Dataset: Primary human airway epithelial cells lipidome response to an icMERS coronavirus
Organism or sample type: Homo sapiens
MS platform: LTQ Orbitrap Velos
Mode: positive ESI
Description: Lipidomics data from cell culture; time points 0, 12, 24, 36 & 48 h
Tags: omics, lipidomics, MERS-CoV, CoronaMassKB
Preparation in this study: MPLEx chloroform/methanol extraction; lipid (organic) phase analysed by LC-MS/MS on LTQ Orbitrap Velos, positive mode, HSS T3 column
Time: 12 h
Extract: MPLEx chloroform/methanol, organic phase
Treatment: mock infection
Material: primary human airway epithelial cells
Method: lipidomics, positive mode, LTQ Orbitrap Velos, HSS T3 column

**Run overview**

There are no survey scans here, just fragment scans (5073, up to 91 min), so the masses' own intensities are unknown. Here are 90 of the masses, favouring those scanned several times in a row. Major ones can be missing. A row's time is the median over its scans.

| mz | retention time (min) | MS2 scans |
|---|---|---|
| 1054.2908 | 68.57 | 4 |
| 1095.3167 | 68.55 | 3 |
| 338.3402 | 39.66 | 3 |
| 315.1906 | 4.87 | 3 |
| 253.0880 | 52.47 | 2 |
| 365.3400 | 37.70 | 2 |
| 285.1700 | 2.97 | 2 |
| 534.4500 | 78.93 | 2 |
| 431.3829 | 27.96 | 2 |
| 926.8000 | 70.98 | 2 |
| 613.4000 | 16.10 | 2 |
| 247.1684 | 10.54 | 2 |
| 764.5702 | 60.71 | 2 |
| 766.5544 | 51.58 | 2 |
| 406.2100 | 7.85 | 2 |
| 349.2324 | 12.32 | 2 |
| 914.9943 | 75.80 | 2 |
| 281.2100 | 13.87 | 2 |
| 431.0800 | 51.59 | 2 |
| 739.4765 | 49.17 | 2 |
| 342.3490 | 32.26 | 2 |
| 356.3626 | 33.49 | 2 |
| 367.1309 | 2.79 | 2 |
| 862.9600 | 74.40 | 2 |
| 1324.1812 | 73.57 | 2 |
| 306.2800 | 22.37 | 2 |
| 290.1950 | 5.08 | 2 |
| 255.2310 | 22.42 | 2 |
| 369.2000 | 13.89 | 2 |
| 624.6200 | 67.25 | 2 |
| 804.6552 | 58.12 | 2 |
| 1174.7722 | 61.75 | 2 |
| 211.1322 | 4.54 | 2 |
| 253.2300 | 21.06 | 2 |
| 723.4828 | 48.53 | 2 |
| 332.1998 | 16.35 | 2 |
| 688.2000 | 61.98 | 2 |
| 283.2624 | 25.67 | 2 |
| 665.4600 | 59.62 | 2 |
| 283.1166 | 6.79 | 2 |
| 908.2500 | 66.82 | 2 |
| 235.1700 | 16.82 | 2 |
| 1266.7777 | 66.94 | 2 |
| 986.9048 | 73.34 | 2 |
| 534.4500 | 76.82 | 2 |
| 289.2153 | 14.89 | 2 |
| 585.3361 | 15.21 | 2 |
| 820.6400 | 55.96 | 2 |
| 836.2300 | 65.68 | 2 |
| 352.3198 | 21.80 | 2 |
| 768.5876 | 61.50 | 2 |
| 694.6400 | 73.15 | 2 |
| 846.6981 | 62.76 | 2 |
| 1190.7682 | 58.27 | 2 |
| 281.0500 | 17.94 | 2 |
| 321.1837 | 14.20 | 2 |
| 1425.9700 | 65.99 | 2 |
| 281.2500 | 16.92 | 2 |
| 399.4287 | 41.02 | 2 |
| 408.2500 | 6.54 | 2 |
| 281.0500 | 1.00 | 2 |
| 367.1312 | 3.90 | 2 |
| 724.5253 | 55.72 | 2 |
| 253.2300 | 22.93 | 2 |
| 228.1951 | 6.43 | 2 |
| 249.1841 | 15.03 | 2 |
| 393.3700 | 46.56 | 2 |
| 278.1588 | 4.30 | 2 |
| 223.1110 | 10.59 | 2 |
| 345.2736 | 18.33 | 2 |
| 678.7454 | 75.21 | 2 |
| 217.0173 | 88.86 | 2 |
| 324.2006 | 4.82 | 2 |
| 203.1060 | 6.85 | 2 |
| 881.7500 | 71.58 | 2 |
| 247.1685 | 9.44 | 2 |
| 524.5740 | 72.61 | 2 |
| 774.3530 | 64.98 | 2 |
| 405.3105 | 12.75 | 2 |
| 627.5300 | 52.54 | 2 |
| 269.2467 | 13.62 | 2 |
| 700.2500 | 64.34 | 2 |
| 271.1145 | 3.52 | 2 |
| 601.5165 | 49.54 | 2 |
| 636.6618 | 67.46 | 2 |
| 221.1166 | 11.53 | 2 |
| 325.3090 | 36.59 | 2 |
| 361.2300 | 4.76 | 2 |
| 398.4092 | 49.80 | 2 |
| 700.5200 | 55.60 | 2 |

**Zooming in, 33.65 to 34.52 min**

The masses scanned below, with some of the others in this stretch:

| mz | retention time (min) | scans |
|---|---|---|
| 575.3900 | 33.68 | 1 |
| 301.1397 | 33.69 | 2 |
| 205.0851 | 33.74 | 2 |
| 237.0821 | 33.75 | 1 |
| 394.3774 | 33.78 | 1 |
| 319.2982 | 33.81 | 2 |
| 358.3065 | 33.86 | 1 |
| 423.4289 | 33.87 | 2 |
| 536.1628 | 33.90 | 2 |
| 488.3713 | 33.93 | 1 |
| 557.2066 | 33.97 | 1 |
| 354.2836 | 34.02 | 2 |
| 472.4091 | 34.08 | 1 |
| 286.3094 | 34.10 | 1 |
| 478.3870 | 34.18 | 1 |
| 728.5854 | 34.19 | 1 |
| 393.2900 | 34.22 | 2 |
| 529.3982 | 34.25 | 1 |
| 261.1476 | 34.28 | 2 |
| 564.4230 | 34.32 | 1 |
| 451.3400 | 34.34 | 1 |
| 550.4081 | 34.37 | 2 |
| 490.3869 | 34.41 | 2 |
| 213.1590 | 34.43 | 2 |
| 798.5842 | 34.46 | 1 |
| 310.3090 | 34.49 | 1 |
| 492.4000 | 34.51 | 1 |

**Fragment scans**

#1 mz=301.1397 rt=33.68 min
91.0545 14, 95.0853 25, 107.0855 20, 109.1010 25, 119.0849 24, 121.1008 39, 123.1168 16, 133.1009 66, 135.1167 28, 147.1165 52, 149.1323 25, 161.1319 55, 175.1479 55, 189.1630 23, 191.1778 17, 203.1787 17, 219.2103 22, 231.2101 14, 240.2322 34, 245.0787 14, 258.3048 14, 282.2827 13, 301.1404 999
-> Losses from the precursor: C4H8 to 245.0787. Fragments: 175.1479 C13H19+, 161.1319 C12H17+, 147.1165 C11H15+, 135.1167 C10H15+, 133.1009 C10H13+, 121.1008 C9H13+. C16H22NaO4+; most likely C16H22O4 as [M+Na]+. No structure assigned. Estimated probability 0.77.
Chance of each structure for C16H22O4 [M+Na]+: Diisobutyl phthalate, CC(C)COC(=O)c1ccccc1C(=O)OCC(C)C: 0.22 | Dibutyl terephthalate, CCCCOC(=O)c1ccc(C(=O)OCCCC)cc1: 0.08 | other: 0.70

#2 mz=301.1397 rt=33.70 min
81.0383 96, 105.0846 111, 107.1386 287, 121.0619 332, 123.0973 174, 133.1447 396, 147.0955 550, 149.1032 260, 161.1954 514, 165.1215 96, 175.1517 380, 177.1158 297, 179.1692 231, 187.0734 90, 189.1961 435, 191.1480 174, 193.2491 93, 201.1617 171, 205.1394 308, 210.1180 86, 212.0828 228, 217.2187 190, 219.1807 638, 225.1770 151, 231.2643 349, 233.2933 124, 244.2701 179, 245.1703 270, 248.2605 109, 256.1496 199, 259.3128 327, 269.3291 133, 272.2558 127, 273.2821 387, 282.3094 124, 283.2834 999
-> Composition C16H22NaO4+; not identified further. This scan alone may not settle the call.

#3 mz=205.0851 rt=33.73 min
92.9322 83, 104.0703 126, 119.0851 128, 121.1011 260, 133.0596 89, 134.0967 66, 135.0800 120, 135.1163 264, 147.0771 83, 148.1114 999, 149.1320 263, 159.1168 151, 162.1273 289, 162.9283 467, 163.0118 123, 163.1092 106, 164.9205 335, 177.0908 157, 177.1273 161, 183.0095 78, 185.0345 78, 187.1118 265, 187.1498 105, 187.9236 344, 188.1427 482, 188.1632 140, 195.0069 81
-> Losses from the precursor: CO to 177.0908, C3H2O3 to 119.0851. Best ion formula, uncertain: C12H13O3+. The call may need more than this one scan.

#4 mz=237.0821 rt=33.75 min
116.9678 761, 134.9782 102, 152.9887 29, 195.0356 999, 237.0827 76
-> Likely inorganic or metal-containing ion. Estimated probability 0.93.

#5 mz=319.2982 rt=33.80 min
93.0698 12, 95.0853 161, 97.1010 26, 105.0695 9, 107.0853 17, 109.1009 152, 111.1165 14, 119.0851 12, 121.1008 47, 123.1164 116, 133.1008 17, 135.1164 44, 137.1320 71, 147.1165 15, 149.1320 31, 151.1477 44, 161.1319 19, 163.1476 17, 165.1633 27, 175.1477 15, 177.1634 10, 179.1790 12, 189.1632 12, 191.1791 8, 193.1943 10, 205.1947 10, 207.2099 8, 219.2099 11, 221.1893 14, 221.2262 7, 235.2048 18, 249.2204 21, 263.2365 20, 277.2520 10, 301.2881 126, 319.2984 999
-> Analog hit: FA 18:2 | [M+H-H2O]+ | delta +56.0626 | +C4H8. Ion formula C22H39O+. Most simply C4H8 more (longer chain), position undetermined. The scaffold is a hypothesis.

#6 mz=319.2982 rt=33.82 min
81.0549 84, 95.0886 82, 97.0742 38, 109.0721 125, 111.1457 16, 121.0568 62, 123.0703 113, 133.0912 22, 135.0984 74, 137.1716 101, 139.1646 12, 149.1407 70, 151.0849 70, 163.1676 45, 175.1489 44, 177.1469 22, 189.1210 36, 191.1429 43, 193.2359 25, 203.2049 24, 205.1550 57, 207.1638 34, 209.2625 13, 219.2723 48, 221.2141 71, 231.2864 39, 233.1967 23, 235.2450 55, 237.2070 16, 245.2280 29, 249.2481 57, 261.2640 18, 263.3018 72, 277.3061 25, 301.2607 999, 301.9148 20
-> Composition C22H39O+; not identified further. This scan alone may not settle the call. Much of the strong signal is not assigned to this ion.

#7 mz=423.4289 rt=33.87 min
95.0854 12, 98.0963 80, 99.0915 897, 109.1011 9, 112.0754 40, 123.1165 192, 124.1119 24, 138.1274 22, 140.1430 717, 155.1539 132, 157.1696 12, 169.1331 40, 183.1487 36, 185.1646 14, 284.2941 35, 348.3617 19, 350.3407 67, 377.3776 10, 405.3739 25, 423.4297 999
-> [M+H]+ of C27H54N2O; a weak lead is N-(2,2,6,6-tetramethylpiperidin-4-yl)octadecanamide, CCCCCCCCCCCCCCCCCC(=O)NC1CC(C)(C)NC(C)(C)C1 or something close to it. Estimated probability 0.65.

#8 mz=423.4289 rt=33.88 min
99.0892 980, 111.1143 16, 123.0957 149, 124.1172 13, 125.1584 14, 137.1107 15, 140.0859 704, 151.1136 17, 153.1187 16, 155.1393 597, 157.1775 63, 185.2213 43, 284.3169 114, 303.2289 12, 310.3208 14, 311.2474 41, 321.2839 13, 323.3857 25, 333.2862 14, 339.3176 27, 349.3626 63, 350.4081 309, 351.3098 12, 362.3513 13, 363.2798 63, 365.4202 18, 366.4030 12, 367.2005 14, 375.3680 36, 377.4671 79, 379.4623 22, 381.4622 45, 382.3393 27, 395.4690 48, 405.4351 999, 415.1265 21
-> Best ion formula, uncertain: C27H55N2O+. This scan alone may not settle the call. Much of the strong signal is not assigned to this ion.

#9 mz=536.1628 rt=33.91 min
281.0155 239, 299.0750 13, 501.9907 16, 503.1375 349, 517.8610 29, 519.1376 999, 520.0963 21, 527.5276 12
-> Likely siloxane background ion. This scan alone may not settle the call. Estimated probability 0.93.

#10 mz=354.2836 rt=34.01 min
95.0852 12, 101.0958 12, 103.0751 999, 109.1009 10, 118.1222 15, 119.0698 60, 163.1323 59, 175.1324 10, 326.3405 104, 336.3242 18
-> Assigned product ions: 119.0698 C5H11O3+, 103.0751 C5H11O2+. Best ion formula, uncertain: C17H40NO6+. Estimated probability 0.68. Likely class: Organooxygen compounds.
Chance of each structure for C17H36O6 [M+NH4]+: CCCCOCCOCCOCOCCOCCOCCCC: 0.31 | other: 0.69

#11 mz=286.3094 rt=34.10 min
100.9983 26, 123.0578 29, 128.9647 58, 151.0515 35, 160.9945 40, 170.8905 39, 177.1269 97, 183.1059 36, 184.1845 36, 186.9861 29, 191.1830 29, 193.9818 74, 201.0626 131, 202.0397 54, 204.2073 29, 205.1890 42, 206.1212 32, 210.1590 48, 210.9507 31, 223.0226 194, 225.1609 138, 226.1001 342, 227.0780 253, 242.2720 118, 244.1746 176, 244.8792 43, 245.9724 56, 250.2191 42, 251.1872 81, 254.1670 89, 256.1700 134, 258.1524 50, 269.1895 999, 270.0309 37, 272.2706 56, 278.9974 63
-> Best ion formula, uncertain: C18H40NO+. Much of the strong signal is not assigned to this ion.

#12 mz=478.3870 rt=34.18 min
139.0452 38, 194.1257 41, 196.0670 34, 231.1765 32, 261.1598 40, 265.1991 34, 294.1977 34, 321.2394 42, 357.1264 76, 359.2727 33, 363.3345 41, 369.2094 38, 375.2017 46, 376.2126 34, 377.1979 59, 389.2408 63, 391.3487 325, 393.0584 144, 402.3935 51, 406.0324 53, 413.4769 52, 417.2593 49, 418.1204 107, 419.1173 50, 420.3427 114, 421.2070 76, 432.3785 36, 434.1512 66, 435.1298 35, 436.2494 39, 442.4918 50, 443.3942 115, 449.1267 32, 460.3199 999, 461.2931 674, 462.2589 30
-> Best ion formula, uncertain: C29H52NO4+. Much of the strong signal is not assigned to this ion.

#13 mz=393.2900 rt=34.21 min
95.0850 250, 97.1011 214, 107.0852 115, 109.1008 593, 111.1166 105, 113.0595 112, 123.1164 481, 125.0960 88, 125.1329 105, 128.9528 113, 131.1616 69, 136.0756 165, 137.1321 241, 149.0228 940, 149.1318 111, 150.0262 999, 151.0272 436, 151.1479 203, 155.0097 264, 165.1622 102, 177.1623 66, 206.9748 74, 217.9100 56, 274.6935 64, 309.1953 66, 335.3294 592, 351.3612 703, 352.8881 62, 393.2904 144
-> Low-mass fragments fit 137.1321 C10H17+, 123.1164 C9H15+, 109.1008 C8H13+, 97.1011 C7H13+, 95.0850 C7H11+. No confident formula. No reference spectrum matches.

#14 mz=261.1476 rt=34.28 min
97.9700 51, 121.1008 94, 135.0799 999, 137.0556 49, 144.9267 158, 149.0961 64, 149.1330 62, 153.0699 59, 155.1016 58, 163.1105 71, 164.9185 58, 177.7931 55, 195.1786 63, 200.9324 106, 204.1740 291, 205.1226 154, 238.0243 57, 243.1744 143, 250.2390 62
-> Best ion formula, uncertain: C16H21O3+. Estimated probability 0.52.

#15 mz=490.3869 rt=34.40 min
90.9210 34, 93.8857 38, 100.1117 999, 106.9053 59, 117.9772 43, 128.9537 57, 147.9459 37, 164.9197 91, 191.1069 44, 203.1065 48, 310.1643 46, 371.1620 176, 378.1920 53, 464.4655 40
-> C30H52NO4+; most likely C30H51NO4 as [M+H]+. No structure assigned. Estimated probability 0.84. Likely class: Steroids and steroid derivatives.
Chance of each structure for C30H51NO4 [M+H]+: CC(CCC(=O)NC1CCCCC1)C1CCC2C3C(O)CC4CC(O)CCC4(C)C3CC(O)C12C: 0.11 | other: 0.89

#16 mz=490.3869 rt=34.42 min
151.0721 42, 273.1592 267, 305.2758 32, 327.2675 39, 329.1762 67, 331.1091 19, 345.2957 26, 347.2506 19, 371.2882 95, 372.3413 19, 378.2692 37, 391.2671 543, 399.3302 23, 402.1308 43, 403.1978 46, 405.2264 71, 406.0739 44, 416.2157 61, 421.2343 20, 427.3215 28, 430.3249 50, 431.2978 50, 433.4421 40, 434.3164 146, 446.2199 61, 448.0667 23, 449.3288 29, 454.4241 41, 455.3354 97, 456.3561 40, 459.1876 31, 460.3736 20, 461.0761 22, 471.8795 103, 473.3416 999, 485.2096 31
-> Best ion formula, uncertain: C30H52NO4+. Much of the strong signal is not assigned to this ion.

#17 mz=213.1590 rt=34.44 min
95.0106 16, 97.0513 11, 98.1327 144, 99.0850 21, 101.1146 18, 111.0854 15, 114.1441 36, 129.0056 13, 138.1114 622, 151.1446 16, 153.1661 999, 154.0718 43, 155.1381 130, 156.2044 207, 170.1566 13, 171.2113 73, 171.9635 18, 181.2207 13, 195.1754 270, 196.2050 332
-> Composition C11H21N2O2+; not identified further. This scan alone may not settle the call. Much of the strong signal is not assigned to this ion.

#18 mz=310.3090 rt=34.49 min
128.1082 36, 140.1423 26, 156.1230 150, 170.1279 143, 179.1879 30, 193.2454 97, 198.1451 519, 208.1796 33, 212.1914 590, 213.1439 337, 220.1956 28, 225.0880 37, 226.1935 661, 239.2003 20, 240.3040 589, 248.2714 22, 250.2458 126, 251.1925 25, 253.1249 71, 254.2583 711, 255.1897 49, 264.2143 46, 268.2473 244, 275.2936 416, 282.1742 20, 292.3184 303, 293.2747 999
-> Best ion formula, uncertain: C20H40NO+. Much of the strong signal is not assigned to this ion.

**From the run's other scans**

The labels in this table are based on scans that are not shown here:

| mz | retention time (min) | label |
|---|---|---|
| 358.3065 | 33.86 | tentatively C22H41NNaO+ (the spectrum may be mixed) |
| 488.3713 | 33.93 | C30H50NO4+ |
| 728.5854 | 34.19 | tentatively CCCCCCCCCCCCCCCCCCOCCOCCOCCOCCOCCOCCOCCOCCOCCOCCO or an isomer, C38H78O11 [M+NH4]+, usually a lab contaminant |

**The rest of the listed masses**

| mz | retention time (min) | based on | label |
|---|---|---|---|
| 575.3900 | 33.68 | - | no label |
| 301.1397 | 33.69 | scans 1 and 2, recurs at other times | probably C16H22O4 [M+Na]+ (perhaps background, or a peak's tail) |
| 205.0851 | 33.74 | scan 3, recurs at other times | tentatively C12H13O3+ (perhaps background, or a peak's tail) |
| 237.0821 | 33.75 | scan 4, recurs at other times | probably an inorganic or metal-containing ion (perhaps background, or a peak's tail) |
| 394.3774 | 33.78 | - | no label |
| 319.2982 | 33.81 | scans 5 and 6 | C22H39O+ |
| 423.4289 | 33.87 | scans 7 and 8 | tentatively N-(2,2,6,6-tetramethylpiperidin-4-yl)octadecanamide or an isomer, C27H54N2O [M+H]+, usually a lab contaminant |
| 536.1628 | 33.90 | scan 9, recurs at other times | probably a siloxane background ion (perhaps background, or a peak's tail) |
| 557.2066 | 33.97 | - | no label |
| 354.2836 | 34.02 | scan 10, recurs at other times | tentatively C17H40NO6+ (perhaps background, or a peak's tail) |
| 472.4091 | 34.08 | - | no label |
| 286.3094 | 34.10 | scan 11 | tentatively C18H40NO+ (the spectrum may be mixed) |
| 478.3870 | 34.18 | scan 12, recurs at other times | tentatively C29H52NO4+ (the spectrum may be mixed) (perhaps background, or a peak's tail) |
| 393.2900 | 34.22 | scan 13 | no label |
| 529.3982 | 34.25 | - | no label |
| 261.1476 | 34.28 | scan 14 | tentatively C16H21O3+ |
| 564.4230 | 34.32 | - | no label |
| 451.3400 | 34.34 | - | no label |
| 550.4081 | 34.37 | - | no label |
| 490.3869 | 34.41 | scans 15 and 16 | probably C30H51NO4 [M+H]+ |
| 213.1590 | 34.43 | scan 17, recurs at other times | probably C11H21N2O2+ (the spectrum may be mixed) (perhaps background, or a peak's tail) |
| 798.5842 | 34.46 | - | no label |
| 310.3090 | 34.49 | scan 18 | tentatively C20H40NO+ (the spectrum may be mixed) |
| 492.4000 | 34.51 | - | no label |